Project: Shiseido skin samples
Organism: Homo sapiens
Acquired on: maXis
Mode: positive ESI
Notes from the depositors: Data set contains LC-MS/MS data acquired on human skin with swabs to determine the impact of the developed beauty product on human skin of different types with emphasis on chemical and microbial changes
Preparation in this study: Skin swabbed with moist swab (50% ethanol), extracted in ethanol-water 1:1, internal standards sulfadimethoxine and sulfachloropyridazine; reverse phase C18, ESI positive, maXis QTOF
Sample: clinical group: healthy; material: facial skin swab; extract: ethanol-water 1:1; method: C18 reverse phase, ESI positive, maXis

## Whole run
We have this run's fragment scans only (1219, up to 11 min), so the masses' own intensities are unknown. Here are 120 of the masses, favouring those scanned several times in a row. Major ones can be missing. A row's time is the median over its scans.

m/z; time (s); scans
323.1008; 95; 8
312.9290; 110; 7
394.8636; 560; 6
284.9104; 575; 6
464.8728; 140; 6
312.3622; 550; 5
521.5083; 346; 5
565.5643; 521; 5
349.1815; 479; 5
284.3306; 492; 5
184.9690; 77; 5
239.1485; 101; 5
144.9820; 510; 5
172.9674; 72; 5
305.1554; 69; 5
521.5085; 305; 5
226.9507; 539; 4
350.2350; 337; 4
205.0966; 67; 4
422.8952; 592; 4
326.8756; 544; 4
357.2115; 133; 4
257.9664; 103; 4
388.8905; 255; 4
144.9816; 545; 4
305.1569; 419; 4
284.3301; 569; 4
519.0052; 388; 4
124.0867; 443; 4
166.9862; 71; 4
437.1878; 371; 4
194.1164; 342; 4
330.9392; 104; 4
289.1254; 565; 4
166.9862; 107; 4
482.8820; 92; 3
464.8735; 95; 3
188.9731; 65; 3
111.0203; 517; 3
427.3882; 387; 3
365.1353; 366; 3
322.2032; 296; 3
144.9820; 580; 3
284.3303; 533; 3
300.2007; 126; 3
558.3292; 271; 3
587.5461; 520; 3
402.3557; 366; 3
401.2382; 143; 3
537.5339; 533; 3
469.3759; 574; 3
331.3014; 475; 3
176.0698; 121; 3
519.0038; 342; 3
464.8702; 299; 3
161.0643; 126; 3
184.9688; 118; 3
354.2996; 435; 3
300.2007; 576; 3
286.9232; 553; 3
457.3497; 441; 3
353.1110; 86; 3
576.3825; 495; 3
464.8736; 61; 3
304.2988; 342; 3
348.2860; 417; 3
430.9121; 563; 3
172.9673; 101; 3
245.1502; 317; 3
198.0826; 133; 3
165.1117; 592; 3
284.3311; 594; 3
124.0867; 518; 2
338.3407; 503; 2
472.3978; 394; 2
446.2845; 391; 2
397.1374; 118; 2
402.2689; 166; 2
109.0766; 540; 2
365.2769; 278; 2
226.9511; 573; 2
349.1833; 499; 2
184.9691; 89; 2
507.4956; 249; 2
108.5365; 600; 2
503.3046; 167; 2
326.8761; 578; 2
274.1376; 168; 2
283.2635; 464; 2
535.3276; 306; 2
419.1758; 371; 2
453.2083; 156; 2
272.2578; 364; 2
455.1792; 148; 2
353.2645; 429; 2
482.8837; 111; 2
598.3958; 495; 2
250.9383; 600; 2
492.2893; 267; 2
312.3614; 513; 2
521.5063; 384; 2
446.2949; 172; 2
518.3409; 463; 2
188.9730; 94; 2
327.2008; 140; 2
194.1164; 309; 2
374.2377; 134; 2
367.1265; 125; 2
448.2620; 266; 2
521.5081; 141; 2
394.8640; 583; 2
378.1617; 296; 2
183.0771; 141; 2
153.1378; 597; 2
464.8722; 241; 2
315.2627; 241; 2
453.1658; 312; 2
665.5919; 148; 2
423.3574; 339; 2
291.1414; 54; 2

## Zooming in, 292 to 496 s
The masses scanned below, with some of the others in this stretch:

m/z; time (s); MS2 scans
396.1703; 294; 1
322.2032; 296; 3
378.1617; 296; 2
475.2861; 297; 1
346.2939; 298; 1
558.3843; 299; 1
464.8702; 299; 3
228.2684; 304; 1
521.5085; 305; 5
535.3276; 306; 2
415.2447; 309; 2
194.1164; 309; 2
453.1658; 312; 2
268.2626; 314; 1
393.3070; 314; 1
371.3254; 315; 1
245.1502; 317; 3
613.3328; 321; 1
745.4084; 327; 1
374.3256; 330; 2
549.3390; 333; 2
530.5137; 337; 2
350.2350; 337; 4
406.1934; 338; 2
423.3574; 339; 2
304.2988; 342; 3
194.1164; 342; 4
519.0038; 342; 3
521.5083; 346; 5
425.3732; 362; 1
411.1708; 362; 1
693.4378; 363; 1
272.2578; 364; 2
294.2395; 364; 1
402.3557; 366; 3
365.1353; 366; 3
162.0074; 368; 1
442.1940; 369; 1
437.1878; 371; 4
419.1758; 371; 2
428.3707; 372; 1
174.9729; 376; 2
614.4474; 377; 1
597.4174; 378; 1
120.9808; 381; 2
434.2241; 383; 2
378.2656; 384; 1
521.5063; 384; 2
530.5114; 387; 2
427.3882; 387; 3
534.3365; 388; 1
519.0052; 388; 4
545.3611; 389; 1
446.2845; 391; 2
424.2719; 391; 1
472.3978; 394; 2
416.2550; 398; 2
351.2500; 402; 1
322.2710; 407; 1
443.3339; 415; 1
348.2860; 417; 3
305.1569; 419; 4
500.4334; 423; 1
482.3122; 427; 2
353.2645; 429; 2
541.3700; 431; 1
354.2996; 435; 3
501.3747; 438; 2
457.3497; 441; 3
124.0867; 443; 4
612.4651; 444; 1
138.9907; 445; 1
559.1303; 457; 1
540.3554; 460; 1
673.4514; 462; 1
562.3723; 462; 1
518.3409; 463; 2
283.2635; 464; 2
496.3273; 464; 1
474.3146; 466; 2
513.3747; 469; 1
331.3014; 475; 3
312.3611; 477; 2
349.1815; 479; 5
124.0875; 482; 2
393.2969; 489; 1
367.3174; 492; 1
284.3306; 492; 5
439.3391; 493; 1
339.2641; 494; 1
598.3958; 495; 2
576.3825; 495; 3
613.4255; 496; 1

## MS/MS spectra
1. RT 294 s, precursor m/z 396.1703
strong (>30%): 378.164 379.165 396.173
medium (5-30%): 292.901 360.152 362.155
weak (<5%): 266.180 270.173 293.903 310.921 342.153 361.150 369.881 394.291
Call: Best ion formula, uncertain: C21H28ClFNO3+. Another ion of the same compound would help confirm this. Estimated probability 0.67.
Peak formulas, by exact mass: 360.152: C21H24ClFNO+ | 362.155: C20H25ClNO3+ | 378.164: C21H26ClFNO2+ | 396.173: C21H28ClFNO3+ precursor

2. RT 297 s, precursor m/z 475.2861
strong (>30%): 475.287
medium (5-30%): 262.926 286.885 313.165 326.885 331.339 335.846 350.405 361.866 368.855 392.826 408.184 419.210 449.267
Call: The ion is C22H44NaO9+. Another ion of the same compound would help confirm this.

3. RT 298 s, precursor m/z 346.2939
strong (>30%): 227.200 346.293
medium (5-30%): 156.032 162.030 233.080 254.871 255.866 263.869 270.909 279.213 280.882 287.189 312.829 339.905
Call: Best ion formula, uncertain: C19H40NO4+. A better scan would help confirm this.

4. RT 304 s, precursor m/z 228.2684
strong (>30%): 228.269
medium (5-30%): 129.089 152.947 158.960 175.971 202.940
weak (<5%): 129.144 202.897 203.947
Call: Best ion formula, uncertain: C15H34N+.

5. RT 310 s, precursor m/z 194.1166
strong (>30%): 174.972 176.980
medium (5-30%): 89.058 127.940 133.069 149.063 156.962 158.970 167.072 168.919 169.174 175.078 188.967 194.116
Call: Best ion formula, uncertain: C11H16NO2+. A better scan would help confirm this. Much of the strong signal is not assigned to this ion.

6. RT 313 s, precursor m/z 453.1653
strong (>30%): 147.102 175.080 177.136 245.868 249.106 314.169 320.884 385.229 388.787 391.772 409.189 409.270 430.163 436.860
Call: Best ion formula, uncertain: C24H30KO6+. Another ion of the same compound would help confirm this. Much of the strong signal is not assigned to this ion.

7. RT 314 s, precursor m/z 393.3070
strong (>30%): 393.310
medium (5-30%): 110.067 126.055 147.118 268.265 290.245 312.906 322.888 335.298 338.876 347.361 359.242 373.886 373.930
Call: Best ion formula, uncertain: C21H42N2NaO3+. A better scan would help confirm this.

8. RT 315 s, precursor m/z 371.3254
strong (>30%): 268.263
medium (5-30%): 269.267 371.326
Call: Best ion formula, uncertain: C21H43N2O3+. Estimated probability 0.73.
Peak formulas, by exact mass: 268.263: C17H34NO+ | 371.326: C21H43N2O3+ precursor

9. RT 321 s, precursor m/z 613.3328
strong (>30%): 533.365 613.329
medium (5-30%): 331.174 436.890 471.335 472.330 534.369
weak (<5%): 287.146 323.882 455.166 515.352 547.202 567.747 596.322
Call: Mass differences fit HPO3 to 533.365. Formula candidates: C35H50O7P+, score 0.14.

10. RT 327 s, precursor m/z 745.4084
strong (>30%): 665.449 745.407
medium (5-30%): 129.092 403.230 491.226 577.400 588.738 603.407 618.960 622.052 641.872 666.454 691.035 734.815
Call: No annotation.

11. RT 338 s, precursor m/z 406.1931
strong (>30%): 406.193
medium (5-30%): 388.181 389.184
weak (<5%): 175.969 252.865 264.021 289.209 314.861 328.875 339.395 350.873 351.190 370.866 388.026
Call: Mass differences fit H2O to 388.181.

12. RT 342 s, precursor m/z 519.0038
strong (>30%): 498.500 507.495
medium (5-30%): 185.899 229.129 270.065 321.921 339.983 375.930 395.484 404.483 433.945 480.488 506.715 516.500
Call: No annotation.

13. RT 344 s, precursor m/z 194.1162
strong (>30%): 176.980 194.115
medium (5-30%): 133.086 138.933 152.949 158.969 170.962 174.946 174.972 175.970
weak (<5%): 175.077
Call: Best ion formula, uncertain: C11H16NO2+. A better scan would help confirm this. Much of the strong signal is not assigned to this ion.

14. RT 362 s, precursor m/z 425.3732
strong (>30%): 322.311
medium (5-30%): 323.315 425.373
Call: Tentatively CCCCCCCCC=CCCCCCCCC(=O)NCCC[N+](C)(C)CC(=O)[O-] or a related isomer (C25H48N2O3, [M+H]+). Estimated probability 0.67.
Peak formulas, by exact mass: 322.311: C21H40NO+ | 425.373: C25H49N2O3+ precursor

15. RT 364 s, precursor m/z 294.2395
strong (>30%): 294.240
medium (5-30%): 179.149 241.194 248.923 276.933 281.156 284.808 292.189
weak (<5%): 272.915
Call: Best ion formula, uncertain: C18H32NO2+. A better scan would help confirm this.

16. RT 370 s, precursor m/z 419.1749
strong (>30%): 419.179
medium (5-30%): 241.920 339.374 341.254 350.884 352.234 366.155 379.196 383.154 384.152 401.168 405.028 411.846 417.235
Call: Mass differences fit H2O to 401.168, 2 H2O to 383.154.

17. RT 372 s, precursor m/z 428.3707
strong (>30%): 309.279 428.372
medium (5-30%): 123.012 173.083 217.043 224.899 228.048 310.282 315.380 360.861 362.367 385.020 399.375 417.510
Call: The ion is C25H50NO4+. A better scan would help confirm this. Estimated probability 0.95.
Peak formulas, by exact mass: 309.279: C20H37O2+ | 428.372: C25H50NO4+ precursor

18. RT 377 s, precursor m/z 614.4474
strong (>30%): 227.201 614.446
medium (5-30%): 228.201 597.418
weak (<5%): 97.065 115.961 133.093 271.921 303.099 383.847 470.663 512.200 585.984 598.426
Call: Best ion formula, uncertain: C30H64NO11+. Estimated probability 0.63.
Structure candidates for C30H60O11 [M+NH4]+, most likely first: CCCCCCCCCCCC(=O)OCCOCCOCCOCCOCCOCCOCCOCCOCCO (0.38) | something else (0.62)
Peak formulas, by exact mass: 227.201: C14H27O2+ | 597.418: C30H61O11+ | 614.446: C30H64NO11+ precursor

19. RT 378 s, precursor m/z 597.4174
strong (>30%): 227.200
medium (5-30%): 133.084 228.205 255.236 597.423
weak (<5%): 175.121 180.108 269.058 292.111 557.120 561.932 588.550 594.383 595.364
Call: Tentatively CCCCCCCCCCCC(=O)OCCOCCOCCOCCOCCOCCOCCOCCOCCO or a related isomer (C30H60O11, [M+H]+). A better scan would help confirm this. Estimated probability 0.59.
Peak formulas, by exact mass: 133.084: C6H13O3+ | 227.200: C14H27O2+ | 597.423: C30H61O11+ precursor

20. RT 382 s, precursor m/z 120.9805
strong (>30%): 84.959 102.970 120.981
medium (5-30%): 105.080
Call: Reads as inorganic or metal-containing ion. A better scan would help confirm this. Estimated probability 0.73.

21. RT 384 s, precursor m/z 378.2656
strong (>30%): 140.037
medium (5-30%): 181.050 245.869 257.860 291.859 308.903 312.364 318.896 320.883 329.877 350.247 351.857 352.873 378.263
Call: Best ion formula, uncertain: C19H40NO4S+. Estimated probability 0.51.
Structure candidates for C19H39NO4S [M+H]+, most likely first: 2-[hexadecanoyl(methyl)amino]ethanesulfonic acid, CCCCCCCCCCCCCCCC(=O)N(C)CCS(=O)(=O)O (0.49) | something else (0.51)
Peak formulas, by exact mass: 140.037: C3H10NO3S+ | 378.263: C19H40NO4S+ precursor

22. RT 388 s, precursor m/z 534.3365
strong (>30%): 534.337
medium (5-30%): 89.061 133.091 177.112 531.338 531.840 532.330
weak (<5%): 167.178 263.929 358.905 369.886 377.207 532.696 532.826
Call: Unassigned.

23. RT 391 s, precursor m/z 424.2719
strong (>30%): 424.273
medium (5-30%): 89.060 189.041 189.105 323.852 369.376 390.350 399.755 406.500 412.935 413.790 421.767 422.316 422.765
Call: No annotation.

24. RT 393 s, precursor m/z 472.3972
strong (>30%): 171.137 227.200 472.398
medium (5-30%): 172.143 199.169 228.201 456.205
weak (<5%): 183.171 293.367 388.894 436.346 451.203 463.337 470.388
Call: Formula candidates: C27H54NO5+, score 0.33.

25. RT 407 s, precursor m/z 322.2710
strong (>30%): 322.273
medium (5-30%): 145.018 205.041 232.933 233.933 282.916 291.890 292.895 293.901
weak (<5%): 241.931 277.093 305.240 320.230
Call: Best ion formula, uncertain: C20H36NO2+. A better scan would help confirm this.

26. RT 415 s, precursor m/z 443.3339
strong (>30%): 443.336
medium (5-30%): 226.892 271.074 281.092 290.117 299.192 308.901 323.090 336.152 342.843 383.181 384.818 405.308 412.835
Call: The ion is C23H48NaO6+. Another ion of the same compound would help confirm this.

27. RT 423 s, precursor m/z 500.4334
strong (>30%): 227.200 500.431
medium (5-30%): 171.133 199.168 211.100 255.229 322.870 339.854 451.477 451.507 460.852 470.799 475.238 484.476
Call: Formula candidates: C29H58NO5+, score 0.32.

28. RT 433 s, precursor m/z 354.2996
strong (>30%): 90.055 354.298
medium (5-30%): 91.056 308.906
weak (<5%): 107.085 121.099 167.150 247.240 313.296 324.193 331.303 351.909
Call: A weak lead: FA 18:1 amide of alanine, C21H39NO3, [M+H]+. Estimated probability 0.56.
Peak formulas, by exact mass: 90.055: C3H8NO2+ | 354.298: C21H40NO3+ precursor

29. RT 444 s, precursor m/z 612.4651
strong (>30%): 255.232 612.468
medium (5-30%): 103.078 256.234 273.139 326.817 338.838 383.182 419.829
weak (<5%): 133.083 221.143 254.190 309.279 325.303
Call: C31H66NO10+; most likely C31H62O10 as [M+NH4]+. No structure assigned. A better scan would help confirm this. Estimated probability 0.86.
Structure candidates for C31H62O10 [M+NH4]+, most likely first: CCCCCCCCCCCCCC(=O)OCCOCCOCCOCCOCCOCCOCCOCCOC (in silico) (0.16) | something else (0.84)
Peak formulas, by exact mass: 254.190: C18H24N+ | 255.232: C16H31O2+ | 309.279: C20H37O2+ | 612.468: C31H66NO10+ precursor

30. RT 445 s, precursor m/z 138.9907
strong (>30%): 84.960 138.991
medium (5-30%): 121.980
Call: Reads as calcium adduct ion (CaCH7O5+). A better scan would help confirm this. Estimated probability 0.77.

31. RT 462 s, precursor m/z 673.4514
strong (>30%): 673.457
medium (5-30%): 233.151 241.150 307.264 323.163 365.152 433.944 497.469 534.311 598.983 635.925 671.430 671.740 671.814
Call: The ion is C34H66NaO11+. Another ion of the same compound would help confirm this.

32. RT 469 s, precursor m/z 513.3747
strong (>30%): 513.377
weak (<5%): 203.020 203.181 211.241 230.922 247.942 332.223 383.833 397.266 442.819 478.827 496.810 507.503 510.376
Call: The ion is C27H54NaO7+. Another ion of the same compound would help confirm this.

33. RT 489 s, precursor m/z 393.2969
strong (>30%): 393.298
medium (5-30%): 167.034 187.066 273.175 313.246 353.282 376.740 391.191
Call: The ion is C22H42NaO4+. Another ion of the same compound would help confirm this.

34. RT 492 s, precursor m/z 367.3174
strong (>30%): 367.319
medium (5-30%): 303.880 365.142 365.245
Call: The ion is C21H44NaO3+. Another ion of the same compound would help confirm this.

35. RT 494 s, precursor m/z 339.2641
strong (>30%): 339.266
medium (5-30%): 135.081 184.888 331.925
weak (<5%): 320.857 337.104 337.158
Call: Best ion formula, uncertain: C22H36NaO+. Another ion of the same compound would help confirm this.

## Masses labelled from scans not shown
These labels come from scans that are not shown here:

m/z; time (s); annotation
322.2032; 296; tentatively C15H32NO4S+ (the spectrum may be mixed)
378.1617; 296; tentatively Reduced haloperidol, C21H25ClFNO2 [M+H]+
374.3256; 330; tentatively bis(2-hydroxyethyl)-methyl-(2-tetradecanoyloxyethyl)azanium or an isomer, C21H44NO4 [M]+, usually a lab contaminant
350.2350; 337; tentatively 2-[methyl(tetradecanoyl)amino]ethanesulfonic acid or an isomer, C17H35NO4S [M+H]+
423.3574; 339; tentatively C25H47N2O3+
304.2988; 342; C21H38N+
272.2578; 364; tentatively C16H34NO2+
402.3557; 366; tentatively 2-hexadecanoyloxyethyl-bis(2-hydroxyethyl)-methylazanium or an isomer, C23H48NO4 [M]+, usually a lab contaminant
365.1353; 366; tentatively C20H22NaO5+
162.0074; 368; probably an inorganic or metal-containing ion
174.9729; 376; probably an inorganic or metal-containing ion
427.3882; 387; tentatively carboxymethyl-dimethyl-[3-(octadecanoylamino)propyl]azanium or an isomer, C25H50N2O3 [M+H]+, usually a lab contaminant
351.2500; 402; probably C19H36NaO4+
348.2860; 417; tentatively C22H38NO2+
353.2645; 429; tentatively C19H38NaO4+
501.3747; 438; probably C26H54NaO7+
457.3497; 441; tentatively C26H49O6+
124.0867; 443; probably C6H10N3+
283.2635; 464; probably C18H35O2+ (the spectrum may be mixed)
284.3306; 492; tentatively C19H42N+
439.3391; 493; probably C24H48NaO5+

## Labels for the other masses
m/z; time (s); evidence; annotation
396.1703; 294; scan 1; tentatively C21H28ClFNO3+
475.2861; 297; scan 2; probably C22H44NaO9+
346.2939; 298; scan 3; tentatively C19H40NO4+
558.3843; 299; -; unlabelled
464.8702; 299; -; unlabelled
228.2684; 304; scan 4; tentatively C15H34N+
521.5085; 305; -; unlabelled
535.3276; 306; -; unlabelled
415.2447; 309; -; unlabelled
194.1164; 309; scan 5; tentatively C11H16NO2+ (the spectrum may be mixed)
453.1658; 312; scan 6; tentatively C24H30KO6+ (the spectrum may be mixed)
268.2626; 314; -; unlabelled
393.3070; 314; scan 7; tentatively C21H42N2NaO3+
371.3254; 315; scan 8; tentatively C21H43N2O3+
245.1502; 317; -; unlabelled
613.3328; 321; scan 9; unlabelled
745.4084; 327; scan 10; unlabelled
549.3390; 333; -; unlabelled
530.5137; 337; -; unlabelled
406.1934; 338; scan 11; unlabelled
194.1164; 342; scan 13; tentatively C11H16NO2+ (the spectrum may be mixed)
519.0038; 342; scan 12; unlabelled
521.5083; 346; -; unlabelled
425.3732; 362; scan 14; tentatively CCCCCCCCC=CCCCCCCCC(=O)NCCC[N+](C)(C)CC(=O)[O-] or an isomer, C25H48N2O3 [M+H]+, usually a lab contaminant
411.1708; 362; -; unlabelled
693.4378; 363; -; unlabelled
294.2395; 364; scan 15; tentatively C18H32NO2+
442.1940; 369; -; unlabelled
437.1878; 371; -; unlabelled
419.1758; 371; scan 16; unlabelled
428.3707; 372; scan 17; probably C25H50NO4+
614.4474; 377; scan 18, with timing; probably [M+NH4]+ of the molecule that gives 597.4174 (tentatively CCCCCCCCCCCC(=O)OCCOCCOCCOCCOCCOCCOCCOCCOCCO or an isomer), usually a lab contaminant
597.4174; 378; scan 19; tentatively CCCCCCCCCCCC(=O)OCCOCCOCCOCCOCCOCCOCCOCCOCCO or an isomer, C30H60O11 [M+H]+, usually a lab contaminant
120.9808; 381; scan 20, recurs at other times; probably an inorganic or metal-containing ion (perhaps background, or a peak's tail)
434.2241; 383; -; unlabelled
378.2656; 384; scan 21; tentatively C19H40NO4S+
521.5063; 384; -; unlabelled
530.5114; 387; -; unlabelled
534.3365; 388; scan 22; unlabelled
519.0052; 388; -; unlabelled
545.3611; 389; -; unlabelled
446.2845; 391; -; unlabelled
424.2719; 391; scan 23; unlabelled
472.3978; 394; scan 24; unlabelled
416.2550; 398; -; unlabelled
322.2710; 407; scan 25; tentatively C20H36NO2+
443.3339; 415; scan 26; probably C23H48NaO6+
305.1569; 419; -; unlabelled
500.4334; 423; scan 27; unlabelled
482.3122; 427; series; probably a PEG-type polymer or detergent, one of a series with steps of C2H4O
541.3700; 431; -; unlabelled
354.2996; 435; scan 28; tentatively FA 18:1 amide of alanine, C21H39NO3 [M+H]+
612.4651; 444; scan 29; probably C31H62O10 [M+NH4]+
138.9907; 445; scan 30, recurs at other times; probably a calcium adduct ion (perhaps background, or a peak's tail)
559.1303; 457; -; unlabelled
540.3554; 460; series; probably a PEG-type polymer or detergent, one of a series with steps of C2H4O
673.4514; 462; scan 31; probably C34H66NaO11+
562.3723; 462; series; probably a PEG-type polymer or detergent, one of a series with steps of C2H4O
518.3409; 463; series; probably a PEG-type polymer or detergent, one of a series with steps of C2H4O
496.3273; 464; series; probably a PEG-type polymer or detergent, one of a series with steps of C2H4O
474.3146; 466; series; probably a PEG-type polymer or detergent, one of a series with steps of C2H4O
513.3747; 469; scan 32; probably C27H54NaO7+
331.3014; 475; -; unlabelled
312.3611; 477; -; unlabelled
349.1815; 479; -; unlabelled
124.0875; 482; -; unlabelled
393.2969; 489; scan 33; probably C22H42NaO4+
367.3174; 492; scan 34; probably C21H44NaO3+
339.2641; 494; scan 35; tentatively C22H36NaO+
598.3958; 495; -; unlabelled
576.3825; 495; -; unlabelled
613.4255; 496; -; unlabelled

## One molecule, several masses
- At 378 s, 2 masses probably come from one molecule, tentatively CCCCCCCCCCCC(=O)OCCOCCOCCOCCOCCOCCOCCOCCOCCO or an isomer (C30H60O11), usually a lab contaminant: 597.4174 [M+H]+ and 614.4474 [M+NH4]+.